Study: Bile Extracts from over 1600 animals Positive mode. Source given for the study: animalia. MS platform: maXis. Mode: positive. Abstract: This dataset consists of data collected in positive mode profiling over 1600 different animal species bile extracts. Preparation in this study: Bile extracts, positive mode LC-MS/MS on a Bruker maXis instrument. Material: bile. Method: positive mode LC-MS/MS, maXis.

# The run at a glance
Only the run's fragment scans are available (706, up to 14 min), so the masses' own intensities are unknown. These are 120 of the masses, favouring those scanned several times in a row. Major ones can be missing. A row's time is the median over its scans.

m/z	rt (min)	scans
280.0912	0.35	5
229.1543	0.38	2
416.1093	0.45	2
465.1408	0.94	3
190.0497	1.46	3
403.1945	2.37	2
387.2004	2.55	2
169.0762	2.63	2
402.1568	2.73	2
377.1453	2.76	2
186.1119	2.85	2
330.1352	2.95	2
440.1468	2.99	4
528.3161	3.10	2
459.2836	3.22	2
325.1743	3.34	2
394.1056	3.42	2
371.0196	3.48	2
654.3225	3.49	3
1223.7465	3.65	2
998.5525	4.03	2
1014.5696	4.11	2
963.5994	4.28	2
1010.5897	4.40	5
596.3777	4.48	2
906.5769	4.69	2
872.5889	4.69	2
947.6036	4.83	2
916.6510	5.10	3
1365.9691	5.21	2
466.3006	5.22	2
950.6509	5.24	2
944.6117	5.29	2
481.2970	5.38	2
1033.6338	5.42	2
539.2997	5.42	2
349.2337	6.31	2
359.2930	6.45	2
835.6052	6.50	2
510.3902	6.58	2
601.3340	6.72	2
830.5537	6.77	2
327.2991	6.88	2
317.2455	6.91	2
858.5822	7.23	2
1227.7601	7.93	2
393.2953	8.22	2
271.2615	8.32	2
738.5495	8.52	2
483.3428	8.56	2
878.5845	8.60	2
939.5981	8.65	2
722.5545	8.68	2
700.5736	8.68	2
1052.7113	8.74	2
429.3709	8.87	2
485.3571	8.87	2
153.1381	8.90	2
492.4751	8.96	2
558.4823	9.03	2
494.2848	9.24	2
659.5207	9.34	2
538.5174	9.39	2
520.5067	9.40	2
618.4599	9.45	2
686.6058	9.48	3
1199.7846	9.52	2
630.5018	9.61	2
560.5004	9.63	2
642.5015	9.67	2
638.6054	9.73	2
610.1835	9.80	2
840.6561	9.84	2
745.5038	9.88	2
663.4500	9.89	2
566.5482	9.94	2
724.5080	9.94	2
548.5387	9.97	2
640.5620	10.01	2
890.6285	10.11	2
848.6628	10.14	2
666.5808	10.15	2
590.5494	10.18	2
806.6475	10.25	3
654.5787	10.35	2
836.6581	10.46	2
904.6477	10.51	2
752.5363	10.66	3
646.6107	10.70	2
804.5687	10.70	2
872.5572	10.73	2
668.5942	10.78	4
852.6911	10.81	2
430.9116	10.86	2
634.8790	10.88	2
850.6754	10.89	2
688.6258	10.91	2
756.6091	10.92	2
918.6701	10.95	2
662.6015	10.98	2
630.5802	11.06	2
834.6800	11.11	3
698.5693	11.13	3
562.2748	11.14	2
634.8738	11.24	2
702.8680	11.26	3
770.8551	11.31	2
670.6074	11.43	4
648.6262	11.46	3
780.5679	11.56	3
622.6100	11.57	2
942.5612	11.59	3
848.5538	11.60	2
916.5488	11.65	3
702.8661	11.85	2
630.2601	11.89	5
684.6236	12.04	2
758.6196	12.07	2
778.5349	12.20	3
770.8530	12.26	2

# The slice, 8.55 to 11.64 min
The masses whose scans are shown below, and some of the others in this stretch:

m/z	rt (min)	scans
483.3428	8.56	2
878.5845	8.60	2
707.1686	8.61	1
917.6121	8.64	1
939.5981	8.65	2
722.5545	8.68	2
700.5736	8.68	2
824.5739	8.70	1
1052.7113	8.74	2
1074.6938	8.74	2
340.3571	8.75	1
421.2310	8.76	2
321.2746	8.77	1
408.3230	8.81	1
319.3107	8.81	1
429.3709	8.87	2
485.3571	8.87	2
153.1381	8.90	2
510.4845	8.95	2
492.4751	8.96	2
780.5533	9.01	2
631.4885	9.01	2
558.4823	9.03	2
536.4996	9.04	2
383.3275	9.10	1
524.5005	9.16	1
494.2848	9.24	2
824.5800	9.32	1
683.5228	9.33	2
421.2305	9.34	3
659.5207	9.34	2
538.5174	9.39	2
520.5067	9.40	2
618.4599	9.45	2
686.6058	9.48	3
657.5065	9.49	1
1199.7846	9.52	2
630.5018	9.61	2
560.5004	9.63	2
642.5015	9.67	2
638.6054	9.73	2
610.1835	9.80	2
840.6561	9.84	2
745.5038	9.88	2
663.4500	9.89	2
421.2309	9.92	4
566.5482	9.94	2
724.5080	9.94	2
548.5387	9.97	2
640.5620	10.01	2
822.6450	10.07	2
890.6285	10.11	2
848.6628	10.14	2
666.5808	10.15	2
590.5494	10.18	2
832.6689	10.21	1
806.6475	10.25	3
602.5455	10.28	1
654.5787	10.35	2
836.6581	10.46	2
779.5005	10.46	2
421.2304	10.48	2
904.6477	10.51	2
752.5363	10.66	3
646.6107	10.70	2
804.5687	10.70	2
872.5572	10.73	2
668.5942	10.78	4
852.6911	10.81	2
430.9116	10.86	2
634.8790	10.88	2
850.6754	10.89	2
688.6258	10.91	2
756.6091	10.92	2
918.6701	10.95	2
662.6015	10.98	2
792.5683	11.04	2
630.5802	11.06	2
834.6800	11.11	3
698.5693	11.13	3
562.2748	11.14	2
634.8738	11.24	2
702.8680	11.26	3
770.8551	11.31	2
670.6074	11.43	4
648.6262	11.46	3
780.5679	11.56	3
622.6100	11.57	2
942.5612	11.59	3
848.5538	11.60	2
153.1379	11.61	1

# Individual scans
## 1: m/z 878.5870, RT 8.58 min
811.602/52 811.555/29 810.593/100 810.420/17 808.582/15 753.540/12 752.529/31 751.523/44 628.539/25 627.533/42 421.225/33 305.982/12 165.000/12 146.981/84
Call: Tentative composition C47H86NNaO10P+. This ion alone may not settle the call. (p = 0.55).
Annotated peaks: m/z 146.981 C2H5NaO4P+

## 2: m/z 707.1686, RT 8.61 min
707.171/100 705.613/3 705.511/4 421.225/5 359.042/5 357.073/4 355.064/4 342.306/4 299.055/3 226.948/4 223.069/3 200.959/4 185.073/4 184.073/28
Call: Reads as siloxane background ion. A better scan would help confirm this. (p = 0.93)

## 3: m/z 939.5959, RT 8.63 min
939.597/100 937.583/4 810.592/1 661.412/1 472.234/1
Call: Tentative composition C51H88O13P+. A better scan would help confirm this.

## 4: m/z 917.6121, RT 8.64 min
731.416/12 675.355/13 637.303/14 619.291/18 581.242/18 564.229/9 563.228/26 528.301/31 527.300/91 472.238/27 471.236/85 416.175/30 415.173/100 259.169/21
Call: Tentatively CC(C)(C)c1cc(CCC(=O)OCC(CO)(COC(=O)CCc2cc(C(C)(C)C)c(O)c(C(C)(C)C)c2)COC(=O)CCc2cc(C(C)(C)C)c(O)c(C(C)(C)C)c2)cc(C(C)(C)C)c1O (C56H84O10, [M+H]+). A better scan would help confirm this. (p = 0.66).
Chance of each structure for C56H84O10 [M+H]+: CC(C)(C)c1cc(CCC(=O)OCC(CO)(COC(=O)CCc2cc(C(C)(C)C)c(O)c(C(C)(C)C)c2)COC(=O)CCc2cc(C(C)(C)C)c(O)c(C(C)(C)C)c2)cc(C(C)(C)C)c1O (0.66) | something else (0.34)
Annotated peaks: m/z 731.416 C44H59O9+ | m/z 675.355 C40H51O9+ | m/z 637.303 C36H45O10+ | m/z 619.291 C36H43O9+ | m/z 563.228 C32H35O9+ | m/z 527.300 C31H43O7+ | m/z 471.236 C27H35O7+ | m/z 415.173 C23H27O7+ | m/z 259.169 C17H23O2+

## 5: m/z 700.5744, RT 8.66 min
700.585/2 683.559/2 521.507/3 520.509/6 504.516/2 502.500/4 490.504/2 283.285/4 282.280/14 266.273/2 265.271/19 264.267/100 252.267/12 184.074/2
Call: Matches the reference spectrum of HexCer 18:1;O2/16:0: C40H77NO8, ion [M+H]+.
Annotated peaks: m/z 520.509 C34H66NO2+ | m/z 504.516 C34H66NO+ | m/z 502.500 C34H64NO+ | m/z 282.280 C18H36NO+ | m/z 264.267 C18H34N+ | m/z 252.267 C17H34N+

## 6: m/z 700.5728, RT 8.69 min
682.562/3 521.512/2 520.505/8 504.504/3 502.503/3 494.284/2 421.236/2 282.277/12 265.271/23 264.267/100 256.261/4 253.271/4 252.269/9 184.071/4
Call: Fragments are those of a hexosylceramide. Mass fits HexCer 18:1;O2/16:0, C40H77NO8, as [M+H]+.
Annotated peaks: m/z 520.505 C34H66NO2+ | m/z 282.277 C18H36NO+ | m/z 264.267 C18H34N+ | m/z 252.269 C17H34N+

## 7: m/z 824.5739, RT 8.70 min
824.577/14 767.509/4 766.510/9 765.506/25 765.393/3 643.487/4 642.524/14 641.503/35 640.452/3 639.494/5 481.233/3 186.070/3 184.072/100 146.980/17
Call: Likely the lipid PC 38:5;O (C46H82NO9P, [M+H]+). (p = 0.73).
Annotated peaks: m/z 824.577 C46H83NO9P+ precursor | m/z 765.506 C43H74O9P+ loss of C3H9N | m/z 184.072 C5H15NO4P+

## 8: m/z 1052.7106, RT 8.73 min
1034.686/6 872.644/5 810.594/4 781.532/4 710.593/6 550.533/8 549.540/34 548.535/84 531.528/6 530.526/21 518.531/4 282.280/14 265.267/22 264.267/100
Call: Ion C54H102NO18+, likely [M+H]+ of C54H101NO18; structure open. Some main peaks are unassigned, so the spectrum may be mixed.

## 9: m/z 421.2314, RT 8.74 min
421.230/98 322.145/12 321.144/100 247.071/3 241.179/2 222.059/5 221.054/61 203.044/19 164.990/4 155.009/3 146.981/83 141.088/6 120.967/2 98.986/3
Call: Composition C18H39NaO7P+; not identified further. (p = 1.00). Class: Organic phosphoric acids and derivatives.
Annotated peaks: m/z 421.230 C18H39NaO7P+ precursor | m/z 321.144 C12H27NaO6P+ | m/z 146.981 C2H5NaO4P+ | m/z 141.088 C6H14NaO2+

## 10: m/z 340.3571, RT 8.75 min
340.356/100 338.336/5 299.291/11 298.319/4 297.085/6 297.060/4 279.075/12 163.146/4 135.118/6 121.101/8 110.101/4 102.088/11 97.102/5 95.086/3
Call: Composition C22H46NO+; not identified further. A better scan would help confirm this.

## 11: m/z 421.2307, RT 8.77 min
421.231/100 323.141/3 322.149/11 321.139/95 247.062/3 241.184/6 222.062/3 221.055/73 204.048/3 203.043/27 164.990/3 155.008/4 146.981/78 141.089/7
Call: Composition C18H39NaO7P+; not identified further. (p = 1.00).
Annotated peaks: m/z 421.231 C18H39NaO7P+ precursor | m/z 321.139 C12H27NaO6P+ | m/z 203.043 C6H13NaO4P+ | m/z 146.981 C2H5NaO4P+ | m/z 141.089 C6H14NaO2+

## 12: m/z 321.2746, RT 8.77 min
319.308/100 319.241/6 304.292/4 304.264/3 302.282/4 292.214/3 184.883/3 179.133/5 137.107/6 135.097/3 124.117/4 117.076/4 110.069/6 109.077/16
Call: Tentative composition C19H38NaO2+. This ion alone may not settle the call. Some main peaks are unassigned, so the spectrum may be mixed.

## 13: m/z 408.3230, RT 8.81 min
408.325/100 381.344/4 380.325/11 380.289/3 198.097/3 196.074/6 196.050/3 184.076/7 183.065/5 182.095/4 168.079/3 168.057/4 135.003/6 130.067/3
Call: Formula candidates: C21H47NO4P+ 0.32. Precursor loses CO to 380.325.

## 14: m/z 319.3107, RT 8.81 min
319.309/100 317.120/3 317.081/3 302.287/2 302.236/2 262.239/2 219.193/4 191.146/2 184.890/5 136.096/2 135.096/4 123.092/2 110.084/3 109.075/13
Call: Tentative composition C21H39N2+. A better scan would help confirm this.

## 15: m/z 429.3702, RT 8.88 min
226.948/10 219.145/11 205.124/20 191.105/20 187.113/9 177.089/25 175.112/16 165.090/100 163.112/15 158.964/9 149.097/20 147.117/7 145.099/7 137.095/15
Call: Composition C29H49O2+; not identified further. (p = 0.96).
Annotated peaks: m/z 191.105 C12H15O2+ | m/z 177.089 C11H13O2+ | m/z 175.112 C12H15O+ | m/z 165.090 C10H13O2+ | m/z 163.112 C11H15O+ | m/z 147.117 C11H15+ | m/z 145.099 C11H13+ | m/z 137.095 C9H13O+

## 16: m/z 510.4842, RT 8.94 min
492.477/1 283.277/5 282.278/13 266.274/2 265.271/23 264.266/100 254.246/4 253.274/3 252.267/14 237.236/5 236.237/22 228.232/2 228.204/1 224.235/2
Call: Lipid: Cer 18:1;O2/14:0 (C32H63NO3, [M+H]+). Double-bond positions are not determined.
Annotated peaks: m/z 282.278 C18H36NO+ | m/z 264.266 C18H34N+ | m/z 252.267 C17H34N+ | m/z 236.237 C16H30N+

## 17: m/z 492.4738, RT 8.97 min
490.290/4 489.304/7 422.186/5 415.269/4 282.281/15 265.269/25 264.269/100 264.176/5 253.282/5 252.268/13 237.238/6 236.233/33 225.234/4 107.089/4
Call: Elutes with scan 16, and together they fit one molecule, C32H63NO3, as [M+H]+ there and [M+H-H2O]+ here. ceramide; Cer 32:1;O2; C32H63NO3; [M+H-H2O]+.
Annotated peaks: m/z 264.269 C18H34N+ | m/z 252.268 C17H34N+

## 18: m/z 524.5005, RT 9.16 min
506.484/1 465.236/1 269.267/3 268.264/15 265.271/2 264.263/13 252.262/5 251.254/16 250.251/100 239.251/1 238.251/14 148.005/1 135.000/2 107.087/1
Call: Ion C33H66NO3+, likely [M+H]+ of C33H65NO3; structure open. (p = 1.00). Class: Sphingolipids.
Annotated peaks: m/z 268.264 C17H34NO+ | m/z 250.251 C17H32N+ | m/z 238.251 C16H32N+

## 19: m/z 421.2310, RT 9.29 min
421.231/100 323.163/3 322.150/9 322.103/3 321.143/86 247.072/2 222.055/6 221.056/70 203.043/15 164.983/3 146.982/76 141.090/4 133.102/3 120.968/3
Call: Ion C18H39NaO7P+, likely [M+Na]+ of C18H39O7P; structure open. (p = 0.98). Class: Organic phosphoric acids and derivatives.
Chance of each structure for C18H39O7P [M+Na]+: Tri(butoxyethyl)phosphate, CCCCOCCOP(=O)(OCCOCCCC)OCCOCCCC (0.17) | something else (0.83)
Annotated peaks: m/z 421.231 C18H39NaO7P+ precursor | m/z 321.143 C12H27NaO6P+ | m/z 203.043 C6H13NaO4P+ | m/z 141.090 C8H13O2+

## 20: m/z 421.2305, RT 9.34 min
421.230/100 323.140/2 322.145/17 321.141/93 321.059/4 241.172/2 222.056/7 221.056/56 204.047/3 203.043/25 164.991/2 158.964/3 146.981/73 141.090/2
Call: Ion C18H39NaO7P+, likely [M+Na]+ of C18H39O7P; structure open. (p = 0.98). Class: Organic phosphoric acids and derivatives.
Chance of each structure for C18H39O7P [M+Na]+: Tri(butoxyethyl)phosphate, CCCCOCCOP(=O)(OCCOCCCC)OCCOCCCC (0.17) | something else (0.83)
Annotated peaks: m/z 421.230 C18H39NaO7P+ precursor | m/z 321.141 C12H27NaO6P+ | m/z 203.043 C6H13NaO4P+ | m/z 146.981 C2H5NaO4P+

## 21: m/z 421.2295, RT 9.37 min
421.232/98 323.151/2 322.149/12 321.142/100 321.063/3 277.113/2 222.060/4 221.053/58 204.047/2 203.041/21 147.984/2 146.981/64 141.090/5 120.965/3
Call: Ion C18H39NaO7P+, likely [M+Na]+ of C18H39O7P; structure open. (p = 0.99).
Chance of each structure for C18H39O7P [M+Na]+: Tri(butoxyethyl)phosphate, CCCCOCCOP(=O)(OCCOCCCC)OCCOCCCC (0.17) | something else (0.83)
Annotated peaks: m/z 421.232 C18H39NaO7P+ precursor | m/z 321.142 C12H27NaO6P+ | m/z 221.053 C6H15NaO5P+ | m/z 203.041 C6H13NaO4P+ | m/z 146.981 C2H5NaO4P+ | m/z 141.090 C8H13O2+

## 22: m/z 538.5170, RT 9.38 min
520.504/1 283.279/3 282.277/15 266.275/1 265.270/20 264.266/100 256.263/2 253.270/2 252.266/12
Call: ceramide; Cer 18:1;O2/16:0; C34H67NO3; [M+H]+.
Annotated peaks: m/z 282.277 C18H36NO+ | m/z 264.266 C18H34N+ | m/z 252.266 C17H34N+

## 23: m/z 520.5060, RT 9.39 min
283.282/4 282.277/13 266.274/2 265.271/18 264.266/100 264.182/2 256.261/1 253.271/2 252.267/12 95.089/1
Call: Fragments are those of a ceramide. Mass fits Cer 18:1;O2/16:0, C34H67NO3, as [M+H-H2O]+.
Annotated peaks: m/z 282.277 C18H36NO+ | m/z 264.266 C18H34N+ | m/z 252.267 C17H34N+

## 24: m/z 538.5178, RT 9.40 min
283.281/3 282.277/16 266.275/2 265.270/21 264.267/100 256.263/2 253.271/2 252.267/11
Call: [M+H]+ of Cer 18:1;O2/16:0, C34H67NO3 (rule-based lipid annotation). Double-bond positions are not determined.
Annotated peaks: m/z 282.277 C18H36NO+ | m/z 264.267 C18H34N+ | m/z 252.267 C17H34N+

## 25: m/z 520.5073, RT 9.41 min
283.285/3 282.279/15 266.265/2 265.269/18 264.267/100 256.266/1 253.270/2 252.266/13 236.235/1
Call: ceramide; Cer 18:1;O2/16:0; C34H67NO3; [M+H-H2O]+.
Annotated peaks: m/z 282.279 C18H36NO+ | m/z 264.267 C18H34N+ | m/z 252.266 C17H34N+

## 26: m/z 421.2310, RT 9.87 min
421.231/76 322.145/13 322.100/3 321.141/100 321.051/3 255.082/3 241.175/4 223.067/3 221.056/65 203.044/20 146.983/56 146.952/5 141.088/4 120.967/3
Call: Ion C18H39NaO7P+, likely [M+Na]+ of C18H39O7P; structure open. (p = 0.98).
Chance of each structure for C18H39O7P [M+Na]+: Tri(butoxyethyl)phosphate, CCCCOCCOP(=O)(OCCOCCCC)OCCOCCCC (0.17) | something else (0.83)
Annotated peaks: m/z 421.231 C18H39NaO7P+ precursor | m/z 321.141 C12H27NaO6P+ | m/z 146.983 C4H4O4P+ | m/z 141.088 C6H14NaO2+

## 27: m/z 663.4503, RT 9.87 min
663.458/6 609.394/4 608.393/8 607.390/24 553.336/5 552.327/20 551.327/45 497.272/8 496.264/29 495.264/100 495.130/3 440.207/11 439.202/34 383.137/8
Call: C42H63O4P, seen as [M+H]+. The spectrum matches Tris(2,4-di-tert-butylphenyl)phosphate, CC(C)(C)c1ccc(OP(=O)(Oc2ccc(C(C)(C)C)cc2C(C)(C)C)Oc2ccc(C(C)(C)C)cc2C(C)(C)C)c(C(C)(C)C)c1 (MSI level 2).
Annotated peaks: m/z 607.390 C38H56O4P+ loss of C4H8 | m/z 553.336 C34H50O4P+ | m/z 551.327 C34H48O4P+ | m/z 495.264 C30H40O4P+ | m/z 439.202 C26H32O4P+ | m/z 383.137 C22H24O4P+

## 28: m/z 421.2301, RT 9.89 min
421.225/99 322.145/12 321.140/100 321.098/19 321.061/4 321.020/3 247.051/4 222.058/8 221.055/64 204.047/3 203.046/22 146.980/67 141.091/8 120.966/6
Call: C18H39O7P, seen as [M+Na]+. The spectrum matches Tri(butoxyethyl)phosphate, CCCCOCCOP(=O)(OCCOCCCC)OCCOCCCC (MSI level 2).
Annotated peaks: m/z 321.140 C12H27NaO6P+ | m/z 146.980 C2H5NaO4P+ | m/z 141.091 C8H13O2+

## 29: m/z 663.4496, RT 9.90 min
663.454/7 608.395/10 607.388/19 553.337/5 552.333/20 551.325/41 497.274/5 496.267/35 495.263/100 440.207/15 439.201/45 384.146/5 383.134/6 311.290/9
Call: [M+H]+ of Tris(2,4-di-tert-butylphenyl)phosphate (C42H63O4P); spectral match. CC(C)(C)c1ccc(OP(=O)(Oc2ccc(C(C)(C)C)cc2C(C)(C)C)Oc2ccc(C(C)(C)C)cc2C(C)(C)C)c(C(C)(C)C)c1. Belongs to Organic phosphoric acids and derivatives.
Annotated peaks: m/z 607.388 C38H56O4P+ loss of C4H8 | m/z 551.325 C34H48O4P+ | m/z 497.274 C30H42O4P+ | m/z 495.263 C30H40O4P+ | m/z 439.201 C26H32O4P+

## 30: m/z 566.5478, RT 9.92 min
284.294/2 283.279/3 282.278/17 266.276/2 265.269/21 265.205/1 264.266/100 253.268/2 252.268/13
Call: Fragments are those of a ceramide. Mass fits Cer 18:1;O2/18:0, C36H71NO3, as [M+H]+.
Annotated peaks: m/z 282.278 C18H36NO+ | m/z 264.266 C18H34N+ | m/z 252.268 C17H34N+

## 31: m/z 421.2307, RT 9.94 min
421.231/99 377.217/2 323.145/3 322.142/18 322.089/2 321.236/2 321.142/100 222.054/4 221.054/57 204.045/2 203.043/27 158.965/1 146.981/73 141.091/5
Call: Ion C18H39NaO7P+, likely [M+Na]+ of C18H39O7P; structure open. (p = 0.99). Class: Organic phosphoric acids and derivatives.
Chance of each structure for C18H39O7P [M+Na]+: Tri(butoxyethyl)phosphate, CCCCOCCOP(=O)(OCCOCCCC)OCCOCCCC (0.17) | something else (0.83)
Annotated peaks: m/z 421.231 C18H39NaO7P+ precursor | m/z 321.142 C12H27NaO6P+ | m/z 203.043 C6H13NaO4P+ | m/z 146.981 C2H5NaO4P+ | m/z 141.091 C8H13O2+

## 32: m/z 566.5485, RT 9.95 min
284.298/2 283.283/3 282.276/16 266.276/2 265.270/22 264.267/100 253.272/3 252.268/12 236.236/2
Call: Fragments are those of a ceramide. Mass fits Cer 18:1;O2/18:0, C36H71NO3, as [M+H]+.
Annotated peaks: m/z 282.276 C18H36NO+ | m/z 264.267 C18H34N+ | m/z 252.268 C17H34N+

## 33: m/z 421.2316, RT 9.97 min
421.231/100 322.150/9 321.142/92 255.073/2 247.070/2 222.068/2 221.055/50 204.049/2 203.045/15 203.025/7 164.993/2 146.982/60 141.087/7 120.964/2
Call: Ion C18H39NaO7P+, likely [M+Na]+ of C18H39O7P; structure open. (p = 0.99). Class: Organic phosphoric acids and derivatives.
Chance of each structure for C18H39O7P [M+Na]+: Tri(butoxyethyl)phosphate, CCCCOCCOP(=O)(OCCOCCCC)OCCOCCCC (0.17) | something else (0.83)
Annotated peaks: m/z 421.231 C18H39NaO7P+ precursor | m/z 321.142 C12H27NaO6P+ | m/z 146.982 C2H5NaO4P+ | m/z 141.087 C6H14NaO2+

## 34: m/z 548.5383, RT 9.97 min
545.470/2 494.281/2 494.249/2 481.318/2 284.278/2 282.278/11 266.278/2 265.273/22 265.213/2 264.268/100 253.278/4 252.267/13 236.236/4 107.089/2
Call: Elutes with scan 30, and together they fit one molecule, C36H71NO3, as [M+H]+ there and [M+H-H2O]+ here. Lipid: Cer 18:1;O2/18:0 (C36H71NO3, [M+H-H2O]+).
Annotated peaks: m/z 282.278 C18H36NO+ | m/z 264.268 C18H34N+ | m/z 252.267 C17H34N+

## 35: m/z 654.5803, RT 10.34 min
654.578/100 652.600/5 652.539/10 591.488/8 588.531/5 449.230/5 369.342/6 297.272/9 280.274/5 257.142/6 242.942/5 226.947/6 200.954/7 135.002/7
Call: Tentative composition C40H78NO5+. What was isolated is the M+2 isotope of that ion.

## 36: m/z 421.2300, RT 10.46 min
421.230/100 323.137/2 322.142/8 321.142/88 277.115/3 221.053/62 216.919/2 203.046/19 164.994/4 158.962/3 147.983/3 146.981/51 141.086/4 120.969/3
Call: Ion C18H39NaO7P+, likely [M+Na]+ of C18H39O7P; structure open. (p = 0.98).
Chance of each structure for C18H39O7P [M+Na]+: Tri(butoxyethyl)phosphate, CCCCOCCOP(=O)(OCCOCCCC)OCCOCCCC (0.17) | something else (0.83)
Annotated peaks: m/z 421.230 C18H39NaO7P+ precursor | m/z 321.142 C12H27NaO6P+ | m/z 221.053 C6H15NaO5P+ | m/z 146.981 C2H5NaO4P+

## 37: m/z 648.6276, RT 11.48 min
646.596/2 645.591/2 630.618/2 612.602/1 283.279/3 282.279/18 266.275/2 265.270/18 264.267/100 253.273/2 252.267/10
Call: The fragments point to ceramide: Cer 18:1;O2/24:1, C42H81NO3, [M+H]+.
Annotated peaks: m/z 282.279 C18H36NO+ | m/z 264.267 C18H34N+ | m/z 252.267 C17H34N+

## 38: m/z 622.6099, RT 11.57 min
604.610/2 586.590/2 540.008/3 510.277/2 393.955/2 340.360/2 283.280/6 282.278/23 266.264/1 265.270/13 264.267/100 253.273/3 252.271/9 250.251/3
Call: Fragments are those of a ceramide. Mass fits Cer 18:1;O2/22:0, C40H79NO3, as [M+H]+.
Annotated peaks: m/z 282.278 C18H36NO+ | m/z 264.267 C18H34N+

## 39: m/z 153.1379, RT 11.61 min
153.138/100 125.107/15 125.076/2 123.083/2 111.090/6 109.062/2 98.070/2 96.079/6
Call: Composition C9H17N2+; not identified further. (p = 1.00). Class: Azepanes.
Annotated peaks: m/z 153.138 C9H17N2+ precursor | m/z 125.107 C7H13N2+ loss of C2H4 | m/z 111.090 C6H11N2+ loss of C3H6 | m/z 96.079 C6H10N+ loss of C3H7N

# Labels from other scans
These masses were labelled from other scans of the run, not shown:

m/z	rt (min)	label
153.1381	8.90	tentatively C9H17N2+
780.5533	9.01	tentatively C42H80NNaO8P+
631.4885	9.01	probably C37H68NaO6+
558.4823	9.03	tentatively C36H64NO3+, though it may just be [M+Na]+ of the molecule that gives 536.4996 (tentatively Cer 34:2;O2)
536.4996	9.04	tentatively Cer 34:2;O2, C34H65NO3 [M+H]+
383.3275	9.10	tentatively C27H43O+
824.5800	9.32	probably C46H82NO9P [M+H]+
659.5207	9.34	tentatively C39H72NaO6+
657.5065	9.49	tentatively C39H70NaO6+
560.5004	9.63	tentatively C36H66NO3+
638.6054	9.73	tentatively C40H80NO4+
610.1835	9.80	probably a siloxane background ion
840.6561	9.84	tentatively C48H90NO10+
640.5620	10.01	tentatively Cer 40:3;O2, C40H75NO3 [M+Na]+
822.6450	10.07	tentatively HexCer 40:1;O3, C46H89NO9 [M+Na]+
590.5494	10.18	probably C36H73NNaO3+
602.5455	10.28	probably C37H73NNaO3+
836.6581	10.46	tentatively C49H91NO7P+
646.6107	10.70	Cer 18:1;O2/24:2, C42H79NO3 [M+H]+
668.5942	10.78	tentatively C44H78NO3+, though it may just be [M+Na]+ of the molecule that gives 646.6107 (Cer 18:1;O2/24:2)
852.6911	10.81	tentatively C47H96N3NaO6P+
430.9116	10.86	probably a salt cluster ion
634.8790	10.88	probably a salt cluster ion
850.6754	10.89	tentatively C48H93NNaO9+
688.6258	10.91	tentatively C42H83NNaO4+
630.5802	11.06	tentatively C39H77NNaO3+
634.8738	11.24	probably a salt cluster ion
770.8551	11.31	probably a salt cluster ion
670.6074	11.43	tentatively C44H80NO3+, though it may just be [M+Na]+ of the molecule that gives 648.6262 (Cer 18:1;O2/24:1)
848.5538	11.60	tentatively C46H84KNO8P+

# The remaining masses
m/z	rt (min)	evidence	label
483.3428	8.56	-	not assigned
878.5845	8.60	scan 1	tentatively C47H86NNaO10P+
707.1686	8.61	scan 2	probably a siloxane background ion
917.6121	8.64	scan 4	tentatively CC(C)(C)c1cc(CCC(=O)OCC(CO)(COC(=O)CCc2cc(C(C)(C)C)c(O)c(C(C)(C)C)c2)COC(=O)CCc2cc(C(C)(C)C)c(O)c(C(C)(C)C)c2)cc(C(C)(C)C)c1O, C56H84O10 [M+H]+, usually a lab contaminant
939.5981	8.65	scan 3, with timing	tentatively C51H88O13P+, though it may just be [M+Na]+ of the molecule that gives 917.6121 (C56H84O10), usually a lab contaminant
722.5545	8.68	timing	probably [M+Na]+ of the molecule that gives 700.5736 (putatively HexCer 18:1;O2/16:0)
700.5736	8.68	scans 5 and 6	putatively HexCer 18:1;O2/16:0, C40H77NO8 [M+H]+
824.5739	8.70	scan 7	likely PC 38:5;O, C46H82NO9P [M+H]+
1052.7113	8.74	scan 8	probably C54H101NO18 [M+H]+ (the spectrum may be mixed)
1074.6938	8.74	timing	probably [M+Na]+ of the molecule that gives 1052.7113 (C54H101NO18)
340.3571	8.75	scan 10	probably C22H46NO+
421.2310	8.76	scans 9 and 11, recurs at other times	C18H39NaO7P+ (perhaps background, or a peak's tail)
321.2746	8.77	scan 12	tentatively C19H38NaO2+ (the spectrum may be mixed)
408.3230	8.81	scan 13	not assigned
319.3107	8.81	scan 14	tentatively C21H39N2+
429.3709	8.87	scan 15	C29H49O2+
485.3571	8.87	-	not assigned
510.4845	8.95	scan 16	Cer 18:1;O2/14:0, C32H63NO3 [M+H]+
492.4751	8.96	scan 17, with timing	probably [M+H-H2O]+ of the molecule that gives 510.4845 (Cer 18:1;O2/14:0)
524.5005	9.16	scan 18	probably C33H65NO3 [M+H]+
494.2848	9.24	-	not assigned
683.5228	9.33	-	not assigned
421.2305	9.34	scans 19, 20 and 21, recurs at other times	probably C18H39O7P [M+Na]+ (perhaps background, or a peak's tail)
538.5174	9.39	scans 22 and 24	Cer 18:1;O2/16:0, C34H67NO3 [M+H]+
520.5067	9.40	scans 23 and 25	Cer 18:1;O2/16:0, C34H67NO3 [M+H-H2O]+
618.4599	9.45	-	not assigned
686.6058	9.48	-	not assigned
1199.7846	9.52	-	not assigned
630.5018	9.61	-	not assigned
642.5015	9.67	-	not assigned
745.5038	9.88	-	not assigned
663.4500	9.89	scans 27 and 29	putatively Tris(2,4-di-tert-butylphenyl)phosphate, C42H63O4P [M+H]+, usually a lab contaminant
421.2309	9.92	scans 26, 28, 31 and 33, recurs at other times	putatively Tri(butoxyethyl)phosphate, C18H39O7P [M+Na]+, usually a lab contaminant (perhaps background, or a peak's tail)
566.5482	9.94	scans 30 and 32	Cer 18:1;O2/18:0, C36H71NO3 [M+H]+
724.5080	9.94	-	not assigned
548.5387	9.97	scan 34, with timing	probably [M+H-H2O]+ of the molecule that gives 566.5482 (Cer 18:1;O2/18:0)
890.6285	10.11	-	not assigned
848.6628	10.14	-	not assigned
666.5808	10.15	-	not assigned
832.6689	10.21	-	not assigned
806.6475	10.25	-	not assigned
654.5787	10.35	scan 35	perhaps an isotope peak of C40H78NO5+
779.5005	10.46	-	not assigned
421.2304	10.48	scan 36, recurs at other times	probably C18H39O7P [M+Na]+ (perhaps background, or a peak's tail)
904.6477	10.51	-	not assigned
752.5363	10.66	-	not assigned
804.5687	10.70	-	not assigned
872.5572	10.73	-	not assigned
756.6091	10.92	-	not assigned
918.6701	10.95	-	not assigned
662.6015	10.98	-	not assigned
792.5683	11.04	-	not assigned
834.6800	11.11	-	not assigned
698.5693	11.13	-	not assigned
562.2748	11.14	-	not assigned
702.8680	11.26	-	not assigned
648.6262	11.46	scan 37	Cer 18:1;O2/24:1, C42H81NO3 [M+H]+
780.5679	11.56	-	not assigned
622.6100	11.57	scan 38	Cer 18:1;O2/22:0, C40H79NO3 [M+H]+
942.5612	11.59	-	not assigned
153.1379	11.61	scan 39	C9H17N2+

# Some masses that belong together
- At 8.68 min, 2 masses probably come from one molecule, putatively HexCer 18:1;O2/16:0 (C40H77NO8): 700.5736 [M+H]+ and 722.5545 [M+Na]+.
- At 8.74 min, 2 masses probably come from one molecule, C54H101NO18: 1052.7113 [M+H]+ and 1074.6938 [M+Na]+.
- At 8.95 min, 2 masses probably come from one molecule, Cer 18:1;O2/14:0 (C32H63NO3): 510.4845 [M+H]+ and 492.4751 [M+H-H2O]+.
- At 9.94 min, 2 masses probably come from one molecule, Cer 18:1;O2/18:0 (C36H71NO3): 566.5482 [M+H]+ and 548.5387 [M+H-H2O]+.